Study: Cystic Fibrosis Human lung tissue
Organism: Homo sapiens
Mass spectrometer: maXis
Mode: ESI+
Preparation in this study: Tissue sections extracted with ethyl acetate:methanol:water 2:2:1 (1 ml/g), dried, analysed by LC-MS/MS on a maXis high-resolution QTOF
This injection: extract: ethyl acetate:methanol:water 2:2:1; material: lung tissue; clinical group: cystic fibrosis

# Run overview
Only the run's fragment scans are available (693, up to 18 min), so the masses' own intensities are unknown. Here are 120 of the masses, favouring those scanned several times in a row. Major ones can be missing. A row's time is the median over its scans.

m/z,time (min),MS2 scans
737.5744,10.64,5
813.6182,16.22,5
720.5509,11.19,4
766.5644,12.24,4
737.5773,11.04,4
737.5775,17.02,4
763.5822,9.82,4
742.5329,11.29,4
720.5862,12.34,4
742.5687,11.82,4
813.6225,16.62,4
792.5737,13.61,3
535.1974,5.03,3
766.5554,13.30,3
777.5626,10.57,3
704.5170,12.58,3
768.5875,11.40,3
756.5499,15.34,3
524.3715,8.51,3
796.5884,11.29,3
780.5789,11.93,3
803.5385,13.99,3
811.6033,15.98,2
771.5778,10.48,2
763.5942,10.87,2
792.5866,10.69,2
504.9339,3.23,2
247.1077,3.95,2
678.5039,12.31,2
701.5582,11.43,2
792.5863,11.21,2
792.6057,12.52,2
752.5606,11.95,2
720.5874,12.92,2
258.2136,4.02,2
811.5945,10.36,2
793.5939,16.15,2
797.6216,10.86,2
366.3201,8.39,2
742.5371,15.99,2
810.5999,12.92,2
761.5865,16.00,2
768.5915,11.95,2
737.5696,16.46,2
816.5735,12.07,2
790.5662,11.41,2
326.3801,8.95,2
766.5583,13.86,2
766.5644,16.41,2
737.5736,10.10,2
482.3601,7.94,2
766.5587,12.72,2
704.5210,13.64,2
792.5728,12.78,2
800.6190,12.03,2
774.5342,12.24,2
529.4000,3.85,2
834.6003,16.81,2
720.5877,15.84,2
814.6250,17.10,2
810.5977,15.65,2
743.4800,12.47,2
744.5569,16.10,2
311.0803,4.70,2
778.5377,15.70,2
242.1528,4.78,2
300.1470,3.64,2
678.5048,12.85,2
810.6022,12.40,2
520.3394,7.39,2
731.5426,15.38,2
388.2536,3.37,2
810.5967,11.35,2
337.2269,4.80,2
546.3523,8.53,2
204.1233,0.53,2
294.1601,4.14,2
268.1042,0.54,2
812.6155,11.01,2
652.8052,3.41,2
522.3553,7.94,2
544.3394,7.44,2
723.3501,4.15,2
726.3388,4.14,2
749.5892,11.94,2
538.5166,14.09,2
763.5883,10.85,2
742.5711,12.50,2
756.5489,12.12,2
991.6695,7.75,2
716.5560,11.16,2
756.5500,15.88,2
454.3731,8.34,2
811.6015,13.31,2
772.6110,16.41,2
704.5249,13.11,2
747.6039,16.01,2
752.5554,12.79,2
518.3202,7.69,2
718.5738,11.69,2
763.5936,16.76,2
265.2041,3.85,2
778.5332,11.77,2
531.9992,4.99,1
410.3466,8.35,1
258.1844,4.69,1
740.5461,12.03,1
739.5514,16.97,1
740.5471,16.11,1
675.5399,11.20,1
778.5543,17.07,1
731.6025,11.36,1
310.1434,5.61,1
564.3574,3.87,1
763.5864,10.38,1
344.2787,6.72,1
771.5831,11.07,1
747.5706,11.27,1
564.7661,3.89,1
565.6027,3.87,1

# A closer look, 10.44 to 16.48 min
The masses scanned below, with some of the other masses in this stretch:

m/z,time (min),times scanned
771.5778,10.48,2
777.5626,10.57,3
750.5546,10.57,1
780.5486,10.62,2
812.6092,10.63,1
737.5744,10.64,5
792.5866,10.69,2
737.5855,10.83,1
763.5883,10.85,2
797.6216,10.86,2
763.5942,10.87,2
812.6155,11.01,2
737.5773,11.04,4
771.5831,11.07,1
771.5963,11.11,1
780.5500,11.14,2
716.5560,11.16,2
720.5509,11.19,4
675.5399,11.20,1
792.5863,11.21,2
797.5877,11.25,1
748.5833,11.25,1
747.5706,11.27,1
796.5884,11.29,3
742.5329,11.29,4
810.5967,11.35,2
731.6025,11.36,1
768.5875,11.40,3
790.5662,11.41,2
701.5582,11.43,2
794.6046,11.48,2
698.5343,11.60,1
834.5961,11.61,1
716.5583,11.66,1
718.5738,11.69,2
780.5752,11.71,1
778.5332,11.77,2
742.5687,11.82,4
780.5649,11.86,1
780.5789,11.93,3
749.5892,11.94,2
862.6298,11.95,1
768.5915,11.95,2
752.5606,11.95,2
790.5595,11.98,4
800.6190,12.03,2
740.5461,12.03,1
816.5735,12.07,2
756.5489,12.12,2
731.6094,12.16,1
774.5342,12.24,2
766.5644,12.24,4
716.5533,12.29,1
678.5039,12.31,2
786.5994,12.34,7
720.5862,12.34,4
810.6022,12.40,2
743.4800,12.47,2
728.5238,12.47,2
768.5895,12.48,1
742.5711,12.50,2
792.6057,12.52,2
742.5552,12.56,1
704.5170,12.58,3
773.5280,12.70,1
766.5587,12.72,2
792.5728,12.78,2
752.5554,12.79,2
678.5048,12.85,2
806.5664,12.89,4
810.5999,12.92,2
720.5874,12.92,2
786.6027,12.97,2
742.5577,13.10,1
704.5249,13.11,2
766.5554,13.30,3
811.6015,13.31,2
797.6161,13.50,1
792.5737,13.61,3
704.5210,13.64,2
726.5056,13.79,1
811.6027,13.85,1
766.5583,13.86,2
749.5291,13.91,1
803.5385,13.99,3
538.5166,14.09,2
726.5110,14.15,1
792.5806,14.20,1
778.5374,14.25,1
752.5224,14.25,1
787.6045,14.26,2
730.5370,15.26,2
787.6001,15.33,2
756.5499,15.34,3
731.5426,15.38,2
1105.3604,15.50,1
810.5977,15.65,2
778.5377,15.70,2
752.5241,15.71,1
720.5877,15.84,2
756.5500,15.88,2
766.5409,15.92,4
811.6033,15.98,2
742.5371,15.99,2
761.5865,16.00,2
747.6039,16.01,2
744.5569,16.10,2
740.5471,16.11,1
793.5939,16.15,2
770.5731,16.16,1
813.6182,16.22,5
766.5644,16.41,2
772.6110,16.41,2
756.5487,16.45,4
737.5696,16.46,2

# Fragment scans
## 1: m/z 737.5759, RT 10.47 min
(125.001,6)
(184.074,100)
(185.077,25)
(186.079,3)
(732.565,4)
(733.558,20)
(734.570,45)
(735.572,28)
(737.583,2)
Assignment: Ion formula probably C39H82N2O8P+. Another ion of the same compound would help confirm this.

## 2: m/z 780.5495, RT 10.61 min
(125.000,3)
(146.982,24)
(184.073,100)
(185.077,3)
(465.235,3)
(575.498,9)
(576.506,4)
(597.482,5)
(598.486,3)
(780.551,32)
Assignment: Ion formula probably C42H80NNaO8P+. Estimated probability 0.62. Class: Glycerophospholipids.
Annotated peaks: 146.982 C2H5NaO4P+; 780.551 C42H80NNaO8P+ precursor

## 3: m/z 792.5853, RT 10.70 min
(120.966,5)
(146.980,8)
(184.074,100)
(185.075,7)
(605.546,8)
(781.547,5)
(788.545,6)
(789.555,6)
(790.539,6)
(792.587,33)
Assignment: Probably PC O-38:6, C46H82NO7P, as [M+H]+. Estimated probability 0.82.

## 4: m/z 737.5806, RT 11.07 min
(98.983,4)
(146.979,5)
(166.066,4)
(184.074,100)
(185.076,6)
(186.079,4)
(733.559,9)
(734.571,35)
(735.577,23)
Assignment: Ion formula probably C39H82N2O8P+. Another ion of the same compound would help confirm this. Estimated probability 0.71.

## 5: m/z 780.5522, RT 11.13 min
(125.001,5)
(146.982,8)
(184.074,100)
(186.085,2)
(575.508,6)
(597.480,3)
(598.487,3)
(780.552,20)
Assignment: Ion formula probably C42H80NNaO8P+. Estimated probability 0.62. Class: Glycerophospholipids.
Annotated peaks: 146.982 C2H5NaO4P+; 780.552 C42H80NNaO8P+ precursor

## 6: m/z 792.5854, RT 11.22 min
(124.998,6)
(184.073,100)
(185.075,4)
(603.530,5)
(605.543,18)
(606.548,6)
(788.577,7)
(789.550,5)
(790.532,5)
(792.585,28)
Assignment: Ion formula probably C46H83NO7P+. This scan alone may not settle the call. Estimated probability 0.66.

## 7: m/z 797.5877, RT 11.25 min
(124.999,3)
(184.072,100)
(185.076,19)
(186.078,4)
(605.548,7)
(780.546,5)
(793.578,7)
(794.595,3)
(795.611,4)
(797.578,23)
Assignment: Ion formula probably C45H83NO8P+.

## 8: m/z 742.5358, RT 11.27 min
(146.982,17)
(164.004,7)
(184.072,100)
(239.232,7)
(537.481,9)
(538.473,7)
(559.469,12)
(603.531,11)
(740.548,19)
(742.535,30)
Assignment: Ion formula probably C39H78NNaO8P+. This scan alone may not settle the call. Estimated probability 0.73.
Annotated peaks: 146.982 C2H5NaO4P+; 742.535 C39H78NNaO8P+ precursor

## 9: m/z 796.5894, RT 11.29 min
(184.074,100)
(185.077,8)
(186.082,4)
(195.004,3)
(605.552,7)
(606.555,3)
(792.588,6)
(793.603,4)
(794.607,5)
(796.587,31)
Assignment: Ion formula probably C45H83NO8P+.
Annotated peaks: 605.552 C39H73O4+; 796.587 C45H83NO8P+ precursor

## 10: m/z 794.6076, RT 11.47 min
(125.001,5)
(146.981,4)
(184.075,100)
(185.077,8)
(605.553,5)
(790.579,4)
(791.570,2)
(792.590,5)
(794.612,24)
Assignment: Likely formula C46H84NO7P ([M+H]+, ion C46H85NO7P+). This scan alone may not settle the call. Estimated probability 0.70.
Annotated peaks: 605.553 C39H73O4+; 794.612 C46H85NO7P+ precursor

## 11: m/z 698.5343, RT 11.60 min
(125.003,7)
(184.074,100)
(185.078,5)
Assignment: A weak lead: SM 34:4;O2, C39H73N2O6P, [M+H]+. What was isolated is the M+1 isotope of that ion. Estimated probability 0.64.

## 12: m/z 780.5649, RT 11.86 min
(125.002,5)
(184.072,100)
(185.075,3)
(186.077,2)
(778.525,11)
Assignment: Ion formula probably C43H84KNO6P+. Another ion of the same compound would help confirm this. Estimated probability 0.78.

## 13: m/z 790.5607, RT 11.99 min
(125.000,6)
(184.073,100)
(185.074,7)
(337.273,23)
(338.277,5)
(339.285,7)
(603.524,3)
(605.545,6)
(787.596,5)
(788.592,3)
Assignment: Likely formula C42H80NO10P ([M+H]+, ion C42H81NO10P+). Estimated probability 0.88. Class: Glycerophospholipids.
Annotated peaks: 337.273 C21H37O3+

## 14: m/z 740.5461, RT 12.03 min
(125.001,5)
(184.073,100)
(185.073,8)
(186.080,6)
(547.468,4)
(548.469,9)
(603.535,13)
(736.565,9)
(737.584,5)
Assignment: Tentative formulas, best first: C38H79NO10P+, score 0.09. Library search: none.

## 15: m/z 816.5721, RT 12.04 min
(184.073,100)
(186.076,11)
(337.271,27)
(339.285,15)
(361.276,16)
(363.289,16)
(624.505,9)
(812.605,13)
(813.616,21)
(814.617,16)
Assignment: A weak lead: PC 36:3;O2, C44H82NO10P, [M+H]+. Estimated probability 0.54.
Annotated peaks: 337.271 C21H37O3+; 361.276 C23H37O3+; 363.289 C23H39O3+

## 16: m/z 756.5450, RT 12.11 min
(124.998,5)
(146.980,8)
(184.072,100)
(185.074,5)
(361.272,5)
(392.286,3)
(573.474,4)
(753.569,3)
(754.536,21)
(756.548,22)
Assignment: Ion formula probably C42H79NO8P+. This scan alone may not settle the call. Estimated probability 0.57.
Annotated peaks: 361.272 C23H37O3+; 756.548 C42H79NO8P+ precursor

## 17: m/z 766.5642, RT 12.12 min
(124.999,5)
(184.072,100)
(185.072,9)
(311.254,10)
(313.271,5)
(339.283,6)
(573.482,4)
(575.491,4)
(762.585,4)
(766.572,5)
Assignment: Likely formula C40H80NO10P ([M+H]+, ion C40H81NO10P+). Estimated probability 0.87. Class: Glycerophospholipids.
Annotated peaks: 313.271 C19H37O3+

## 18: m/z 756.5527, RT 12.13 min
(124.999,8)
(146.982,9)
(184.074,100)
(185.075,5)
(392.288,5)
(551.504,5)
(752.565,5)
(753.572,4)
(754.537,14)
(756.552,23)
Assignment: Likely formula C42H78NO8P ([M+H]+, ion C42H79NO8P+). Estimated probability 0.93. Class: Glycerophospholipids.
Annotated peaks: 551.504 C35H67O4+; 756.552 C42H79NO8P+ precursor

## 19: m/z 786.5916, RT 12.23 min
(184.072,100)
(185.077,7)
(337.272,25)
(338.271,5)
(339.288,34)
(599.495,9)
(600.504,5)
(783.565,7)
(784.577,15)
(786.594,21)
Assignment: Ion formula C44H85NO8P+; adduct and structure open. Estimated probability 0.93. Class: Glycerophospholipids. This scan alone may not settle the call.
Annotated peaks: 337.272 C21H37O3+; 338.271 C20H36NO3+; 339.288 C21H39O3+; 786.594 C44H85NO8P+ precursor

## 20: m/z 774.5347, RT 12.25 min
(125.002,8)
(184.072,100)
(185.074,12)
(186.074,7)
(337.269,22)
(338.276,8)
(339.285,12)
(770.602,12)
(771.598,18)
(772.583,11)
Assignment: Ion formula probably C45H77NO7P+.

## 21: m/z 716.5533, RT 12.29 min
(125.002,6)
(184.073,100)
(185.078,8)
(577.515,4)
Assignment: Likely formula C40H78NO7P ([M+H]+, ion C40H79NO7P+). Estimated probability 0.88. Class: Glycerophospholipids.

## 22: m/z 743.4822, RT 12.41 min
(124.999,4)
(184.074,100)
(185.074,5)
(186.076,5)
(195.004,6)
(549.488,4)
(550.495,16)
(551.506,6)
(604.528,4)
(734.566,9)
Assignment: Tentative formulas, best first: C38H73NaO10P+, score 0.43. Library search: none.

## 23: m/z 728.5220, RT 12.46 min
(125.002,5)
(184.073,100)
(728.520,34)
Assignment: A weak lead: PC 32:3, C40H74NO8P, [M+H]+. Estimated probability 0.68.

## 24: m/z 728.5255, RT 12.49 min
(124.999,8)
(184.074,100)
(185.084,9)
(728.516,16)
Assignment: Likely formula C40H74NO8P ([M+H]+, ion C40H75NO8P+). Estimated probability 0.72.

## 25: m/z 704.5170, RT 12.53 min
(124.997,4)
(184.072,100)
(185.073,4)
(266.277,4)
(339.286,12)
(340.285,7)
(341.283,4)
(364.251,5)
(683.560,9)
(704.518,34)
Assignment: Likely formula C38H74NO8P ([M+H]+, ion C38H75NO8P+). This scan alone may not settle the call. Estimated probability 0.76.
Annotated peaks: 339.286 C21H39O3+; 340.285 C20H38NO3+; 364.251 C21H34NO4+; 704.518 C38H75NO8P+ precursor

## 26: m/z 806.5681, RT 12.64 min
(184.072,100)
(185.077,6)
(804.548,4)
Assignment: Likely formula C46H80NO8P ([M+H]+, ion C46H81NO8P+). Estimated probability 0.91. Class: Glycerophospholipids.

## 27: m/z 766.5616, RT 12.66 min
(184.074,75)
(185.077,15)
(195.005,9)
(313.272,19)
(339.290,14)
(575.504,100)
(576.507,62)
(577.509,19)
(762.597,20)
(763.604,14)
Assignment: Ion formula C40H81NO10P+; adduct and structure open. Estimated probability 0.91. Class: Glycerophospholipids. This scan alone may not settle the call.
Annotated peaks: 195.005 C5H8O6P+; 313.272 C19H37O3+; 339.290 C21H39O3+; 575.504 C37H67O4+; 576.507 C33H71NO4P+

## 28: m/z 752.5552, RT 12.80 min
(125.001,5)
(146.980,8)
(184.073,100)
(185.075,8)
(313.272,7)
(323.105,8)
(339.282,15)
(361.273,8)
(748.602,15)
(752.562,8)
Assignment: Ion formula probably C43H79NO7P+. This scan alone may not settle the call. Estimated probability 0.80.
Annotated peaks: 313.272 C19H37O3+; 361.273 C23H37O3+; 752.562 C43H79NO7P+ precursor

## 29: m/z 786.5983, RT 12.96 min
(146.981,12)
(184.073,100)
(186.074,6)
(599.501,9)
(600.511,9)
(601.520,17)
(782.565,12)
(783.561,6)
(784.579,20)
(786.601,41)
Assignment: Ion formula C44H85NO8P+; adduct and structure open. Estimated probability 0.95. Class: Glycerophospholipids. This scan alone may not settle the call.
Annotated peaks: 600.511 C35H71NO4P+; 601.520 C39H69O4+; 786.601 C44H85NO8P+ precursor

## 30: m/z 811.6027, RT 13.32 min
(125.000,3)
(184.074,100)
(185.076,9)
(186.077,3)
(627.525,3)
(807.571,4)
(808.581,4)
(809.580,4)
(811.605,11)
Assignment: A weak lead: PC 38:4, C46H84NO8P, [M+H]+. What was isolated is the M+1 isotope of that ion. Estimated probability 0.68.

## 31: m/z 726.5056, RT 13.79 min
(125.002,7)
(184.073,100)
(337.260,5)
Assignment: Likely formula C40H72NO8P ([M+H]+, ion C40H73NO8P+). Estimated probability 0.90. Class: Glycerophospholipids.

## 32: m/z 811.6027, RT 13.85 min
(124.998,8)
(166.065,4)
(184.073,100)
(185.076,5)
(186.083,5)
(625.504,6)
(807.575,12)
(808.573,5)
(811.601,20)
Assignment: Probably PC 38:4, C46H84NO8P, as [M+H]+. What was isolated is the M+1 isotope of that ion. Estimated probability 0.71.

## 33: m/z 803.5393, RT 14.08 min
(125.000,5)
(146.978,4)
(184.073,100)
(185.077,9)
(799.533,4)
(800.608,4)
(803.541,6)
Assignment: A weak lead: PC 38:8, C46H76NO8P, [M+H]+. What was isolated is the M+1 isotope of that ion. Estimated probability 0.66.

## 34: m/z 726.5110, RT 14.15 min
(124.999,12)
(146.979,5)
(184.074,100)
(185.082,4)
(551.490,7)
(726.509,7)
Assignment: A weak lead: PC 32:4, C40H72NO8P, [M+H]+. Estimated probability 0.68.

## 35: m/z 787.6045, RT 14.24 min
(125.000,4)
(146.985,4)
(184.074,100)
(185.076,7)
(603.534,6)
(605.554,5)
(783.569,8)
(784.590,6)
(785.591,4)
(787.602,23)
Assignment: Ion formula probably C44H85NO8P+. What was isolated is the M+1 isotope of that ion. Estimated probability 0.82.

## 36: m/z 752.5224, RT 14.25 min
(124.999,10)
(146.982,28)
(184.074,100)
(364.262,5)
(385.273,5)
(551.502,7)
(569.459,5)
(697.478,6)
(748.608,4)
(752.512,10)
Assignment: Likely formula C42H74NO8P ([M+H]+, ion C42H75NO8P+). This scan alone may not settle the call. Estimated probability 0.70.
Annotated peaks: 551.502 C35H67O4+; 697.478 C39H70O8P+ (C3H5N lost)

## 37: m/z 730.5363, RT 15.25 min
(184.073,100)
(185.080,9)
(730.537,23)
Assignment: Likely formula C40H76NO8P ([M+H]+, ion C40H77NO8P+). Estimated probability 0.73. Class: Glycerophospholipids.

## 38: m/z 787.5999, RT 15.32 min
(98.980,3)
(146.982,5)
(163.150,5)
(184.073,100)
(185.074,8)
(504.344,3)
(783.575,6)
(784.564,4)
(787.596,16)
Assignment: Ion formula probably C44H85NO8P+. What was isolated is the M+1 isotope of that ion. Estimated probability 0.63.

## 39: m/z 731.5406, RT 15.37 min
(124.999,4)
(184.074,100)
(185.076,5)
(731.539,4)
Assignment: Ion formula probably C39H76N2O8P+. This scan alone may not settle the call. Estimated probability 0.69.

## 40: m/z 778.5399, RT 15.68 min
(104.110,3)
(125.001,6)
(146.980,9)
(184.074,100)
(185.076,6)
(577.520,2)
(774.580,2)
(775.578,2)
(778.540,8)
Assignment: Likely formula C44H76NO8P ([M+H]+, ion C44H77NO8P+). Estimated probability 0.88. Class: Glycerophospholipids. This scan alone may not settle the call.

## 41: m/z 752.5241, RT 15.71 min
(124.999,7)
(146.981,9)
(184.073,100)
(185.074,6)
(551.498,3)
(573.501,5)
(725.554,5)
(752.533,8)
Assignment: Likely formula C42H74NO8P ([M+H]+, ion C42H75NO8P+). This scan alone may not settle the call. Estimated probability 0.71.

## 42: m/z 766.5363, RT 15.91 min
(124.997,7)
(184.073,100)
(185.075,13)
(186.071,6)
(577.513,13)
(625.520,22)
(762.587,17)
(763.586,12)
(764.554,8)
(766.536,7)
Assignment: Ion formula probably C43H77NO8P+. Estimated probability 0.82. Class: Glycerophospholipids.
Annotated peaks: 625.520 C41H69O4+; 766.536 C43H77NO8P+ precursor

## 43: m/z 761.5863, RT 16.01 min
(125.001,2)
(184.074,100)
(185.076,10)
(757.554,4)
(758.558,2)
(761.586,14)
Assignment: Probably PC 34:1, C42H82NO8P, as [M+H]+. What was isolated is the M+1 isotope of that ion. Estimated probability 0.73.

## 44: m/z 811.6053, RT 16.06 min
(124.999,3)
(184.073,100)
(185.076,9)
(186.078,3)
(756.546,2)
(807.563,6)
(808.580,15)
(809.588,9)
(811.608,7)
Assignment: A weak lead: PC 38:4, C46H84NO8P, [M+H]+. What was isolated is the M+1 isotope of that ion. Estimated probability 0.68.

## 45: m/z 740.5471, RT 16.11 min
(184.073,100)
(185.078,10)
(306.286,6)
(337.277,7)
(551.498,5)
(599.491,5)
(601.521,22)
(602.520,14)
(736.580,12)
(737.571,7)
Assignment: Ion formula probably C40H80NNaO7P+. Another ion of the same compound would help confirm this. Estimated probability 0.66.

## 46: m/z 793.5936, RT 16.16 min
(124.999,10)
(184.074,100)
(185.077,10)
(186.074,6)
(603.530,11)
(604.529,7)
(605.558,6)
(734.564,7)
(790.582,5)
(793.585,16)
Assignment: A weak lead: PC O-38:6, C46H82NO7P, [M+H]+. What was isolated is the M+1 isotope of that ion. Estimated probability 0.58.

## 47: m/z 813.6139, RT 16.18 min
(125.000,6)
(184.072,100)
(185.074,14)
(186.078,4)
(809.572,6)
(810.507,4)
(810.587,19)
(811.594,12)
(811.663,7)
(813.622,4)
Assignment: Likely formula C45H82NO8P ([M+NH4]+, ion C45H86N2O8P+). Estimated probability 0.85.

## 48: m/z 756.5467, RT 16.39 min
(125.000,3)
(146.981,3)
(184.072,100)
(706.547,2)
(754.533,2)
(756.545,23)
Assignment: Likely formula C42H78NO8P ([M+H]+, ion C42H79NO8P+). Estimated probability 0.88. Class: Glycerophospholipids. This scan alone may not settle the call.

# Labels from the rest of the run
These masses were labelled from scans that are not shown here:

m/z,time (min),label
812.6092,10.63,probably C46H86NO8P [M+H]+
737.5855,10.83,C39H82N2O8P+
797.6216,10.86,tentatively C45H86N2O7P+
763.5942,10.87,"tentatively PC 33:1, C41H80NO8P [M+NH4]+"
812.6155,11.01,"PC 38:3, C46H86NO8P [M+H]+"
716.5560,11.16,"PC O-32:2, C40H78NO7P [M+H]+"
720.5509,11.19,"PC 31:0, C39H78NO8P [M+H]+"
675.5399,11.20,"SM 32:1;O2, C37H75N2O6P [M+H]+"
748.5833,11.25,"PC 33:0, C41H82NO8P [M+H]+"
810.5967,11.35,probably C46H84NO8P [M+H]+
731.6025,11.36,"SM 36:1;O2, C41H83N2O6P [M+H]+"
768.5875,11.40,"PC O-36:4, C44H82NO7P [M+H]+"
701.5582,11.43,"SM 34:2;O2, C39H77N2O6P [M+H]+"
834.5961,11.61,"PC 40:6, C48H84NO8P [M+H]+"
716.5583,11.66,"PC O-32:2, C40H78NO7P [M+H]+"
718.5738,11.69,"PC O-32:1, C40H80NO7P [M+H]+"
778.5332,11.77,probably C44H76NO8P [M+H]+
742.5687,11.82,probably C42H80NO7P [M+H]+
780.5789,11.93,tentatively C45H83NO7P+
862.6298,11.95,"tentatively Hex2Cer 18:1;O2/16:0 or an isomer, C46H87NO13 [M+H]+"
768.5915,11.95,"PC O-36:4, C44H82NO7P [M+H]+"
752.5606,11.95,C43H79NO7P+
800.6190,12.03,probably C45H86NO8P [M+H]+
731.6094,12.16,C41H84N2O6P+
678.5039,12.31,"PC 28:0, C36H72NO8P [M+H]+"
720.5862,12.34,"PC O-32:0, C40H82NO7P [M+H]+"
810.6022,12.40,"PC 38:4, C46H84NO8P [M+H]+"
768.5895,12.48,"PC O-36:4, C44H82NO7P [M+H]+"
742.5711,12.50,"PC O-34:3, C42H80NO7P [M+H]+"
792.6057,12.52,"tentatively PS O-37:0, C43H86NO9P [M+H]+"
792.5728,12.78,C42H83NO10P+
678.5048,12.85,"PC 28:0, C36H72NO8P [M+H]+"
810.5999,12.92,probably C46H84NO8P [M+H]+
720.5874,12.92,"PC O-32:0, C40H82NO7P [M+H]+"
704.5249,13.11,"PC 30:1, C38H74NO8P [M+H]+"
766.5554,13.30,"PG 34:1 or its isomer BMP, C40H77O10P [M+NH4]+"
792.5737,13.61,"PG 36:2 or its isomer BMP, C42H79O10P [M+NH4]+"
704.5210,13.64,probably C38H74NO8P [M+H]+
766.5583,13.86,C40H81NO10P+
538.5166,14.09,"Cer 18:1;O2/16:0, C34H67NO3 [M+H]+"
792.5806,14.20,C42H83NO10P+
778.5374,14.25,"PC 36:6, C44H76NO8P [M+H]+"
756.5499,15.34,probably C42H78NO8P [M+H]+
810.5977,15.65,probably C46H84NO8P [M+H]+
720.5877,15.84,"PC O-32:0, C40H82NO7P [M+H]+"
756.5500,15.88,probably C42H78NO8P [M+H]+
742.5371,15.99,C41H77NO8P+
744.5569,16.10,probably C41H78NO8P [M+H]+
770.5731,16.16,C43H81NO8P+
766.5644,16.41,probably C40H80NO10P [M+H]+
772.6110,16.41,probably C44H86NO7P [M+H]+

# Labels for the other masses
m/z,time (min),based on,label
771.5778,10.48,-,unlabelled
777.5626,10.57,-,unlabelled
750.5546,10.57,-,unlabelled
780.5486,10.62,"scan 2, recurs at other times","tentatively C42H80NNaO8P+ (perhaps background, or a peak's tail)"
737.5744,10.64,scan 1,tentatively C39H82N2O8P+
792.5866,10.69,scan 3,"likely PC O-38:6, C46H82NO7P [M+H]+"
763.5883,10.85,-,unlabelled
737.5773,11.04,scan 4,tentatively C39H82N2O8P+
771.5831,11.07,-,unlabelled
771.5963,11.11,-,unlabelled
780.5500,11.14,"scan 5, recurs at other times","tentatively C42H80NNaO8P+ (perhaps background, or a peak's tail)"
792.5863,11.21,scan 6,tentatively C46H83NO7P+
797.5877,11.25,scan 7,perhaps an isotope peak of C45H83NO8P+
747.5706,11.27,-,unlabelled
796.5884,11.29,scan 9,tentatively C45H83NO8P+
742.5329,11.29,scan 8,tentatively C39H78NNaO8P+
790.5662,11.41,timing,probably [M+Na]+ of the molecule that gives 768.5875 (PC O-36:4)
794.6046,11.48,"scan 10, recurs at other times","probably C46H84NO7P [M+H]+ (perhaps background, or a peak's tail)"
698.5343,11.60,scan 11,perhaps an isotope peak of C39H74N2O6P+
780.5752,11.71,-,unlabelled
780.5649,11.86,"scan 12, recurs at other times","tentatively C43H84KNO6P+ (perhaps background, or a peak's tail)"
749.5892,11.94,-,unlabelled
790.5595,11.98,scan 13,probably C42H80NO10P [M+H]+
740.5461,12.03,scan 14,unlabelled
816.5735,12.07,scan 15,"tentatively PC 36:3;O2, C44H82NO10P [M+H]+"
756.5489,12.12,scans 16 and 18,probably C42H78NO8P [M+H]+
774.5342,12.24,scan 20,tentatively C45H77NO7P+
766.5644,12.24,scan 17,probably C40H80NO10P [M+H]+
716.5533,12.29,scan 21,probably C40H78NO7P [M+H]+
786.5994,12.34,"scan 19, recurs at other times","probably C44H85NO8P+ (perhaps background, or a peak's tail)"
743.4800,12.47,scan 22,unlabelled
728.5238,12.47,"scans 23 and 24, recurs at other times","tentatively PC 32:3, C40H74NO8P [M+H]+ (perhaps background, or a peak's tail)"
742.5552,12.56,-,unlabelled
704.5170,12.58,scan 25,probably C38H74NO8P [M+H]+
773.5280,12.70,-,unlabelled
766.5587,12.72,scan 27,probably C40H81NO10P+
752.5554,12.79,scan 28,tentatively C43H79NO7P+
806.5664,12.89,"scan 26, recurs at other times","probably C46H80NO8P [M+H]+ (perhaps background, or a peak's tail)"
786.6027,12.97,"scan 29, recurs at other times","probably C44H85NO8P+ (perhaps background, or a peak's tail)"
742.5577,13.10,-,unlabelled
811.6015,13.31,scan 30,perhaps an isotope peak of C46H85NO8P+
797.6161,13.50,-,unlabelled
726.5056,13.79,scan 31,probably C40H72NO8P [M+H]+
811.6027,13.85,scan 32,perhaps an isotope peak of C46H85NO8P+
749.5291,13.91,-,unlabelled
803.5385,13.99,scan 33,perhaps an isotope peak of C46H77NO8P+
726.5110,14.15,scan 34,"tentatively PC 32:4, C40H72NO8P [M+H]+"
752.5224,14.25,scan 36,probably C42H74NO8P [M+H]+
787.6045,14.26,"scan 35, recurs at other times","perhaps an isotope peak of C44H85NO8P+ (perhaps background, or a peak's tail)"
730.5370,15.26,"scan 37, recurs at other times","probably C40H76NO8P [M+H]+ (perhaps background, or a peak's tail)"
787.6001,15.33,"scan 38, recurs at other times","perhaps an isotope peak of C44H85NO8P+ (perhaps background, or a peak's tail)"
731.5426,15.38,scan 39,tentatively C39H76N2O8P+
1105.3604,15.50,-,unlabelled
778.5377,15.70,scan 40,probably C44H76NO8P [M+H]+
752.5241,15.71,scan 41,probably C42H74NO8P [M+H]+
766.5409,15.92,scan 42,tentatively C43H77NO8P+
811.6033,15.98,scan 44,perhaps an isotope peak of C46H85NO8P+
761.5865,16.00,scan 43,perhaps an isotope peak of C42H83NO8P+
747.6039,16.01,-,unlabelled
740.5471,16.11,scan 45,tentatively C40H80NNaO7P+
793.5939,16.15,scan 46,perhaps an isotope peak of C46H83NO7P+
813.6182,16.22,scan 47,probably C45H82NO8P [M+NH4]+
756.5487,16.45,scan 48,probably C42H78NO8P [M+H]+
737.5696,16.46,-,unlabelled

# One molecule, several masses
- At 11.40 min, 2 masses probably come from one molecule, PC O-36:4 (C44H82NO7P): 768.5875 [M+H]+ and 790.5662 [M+Na]+.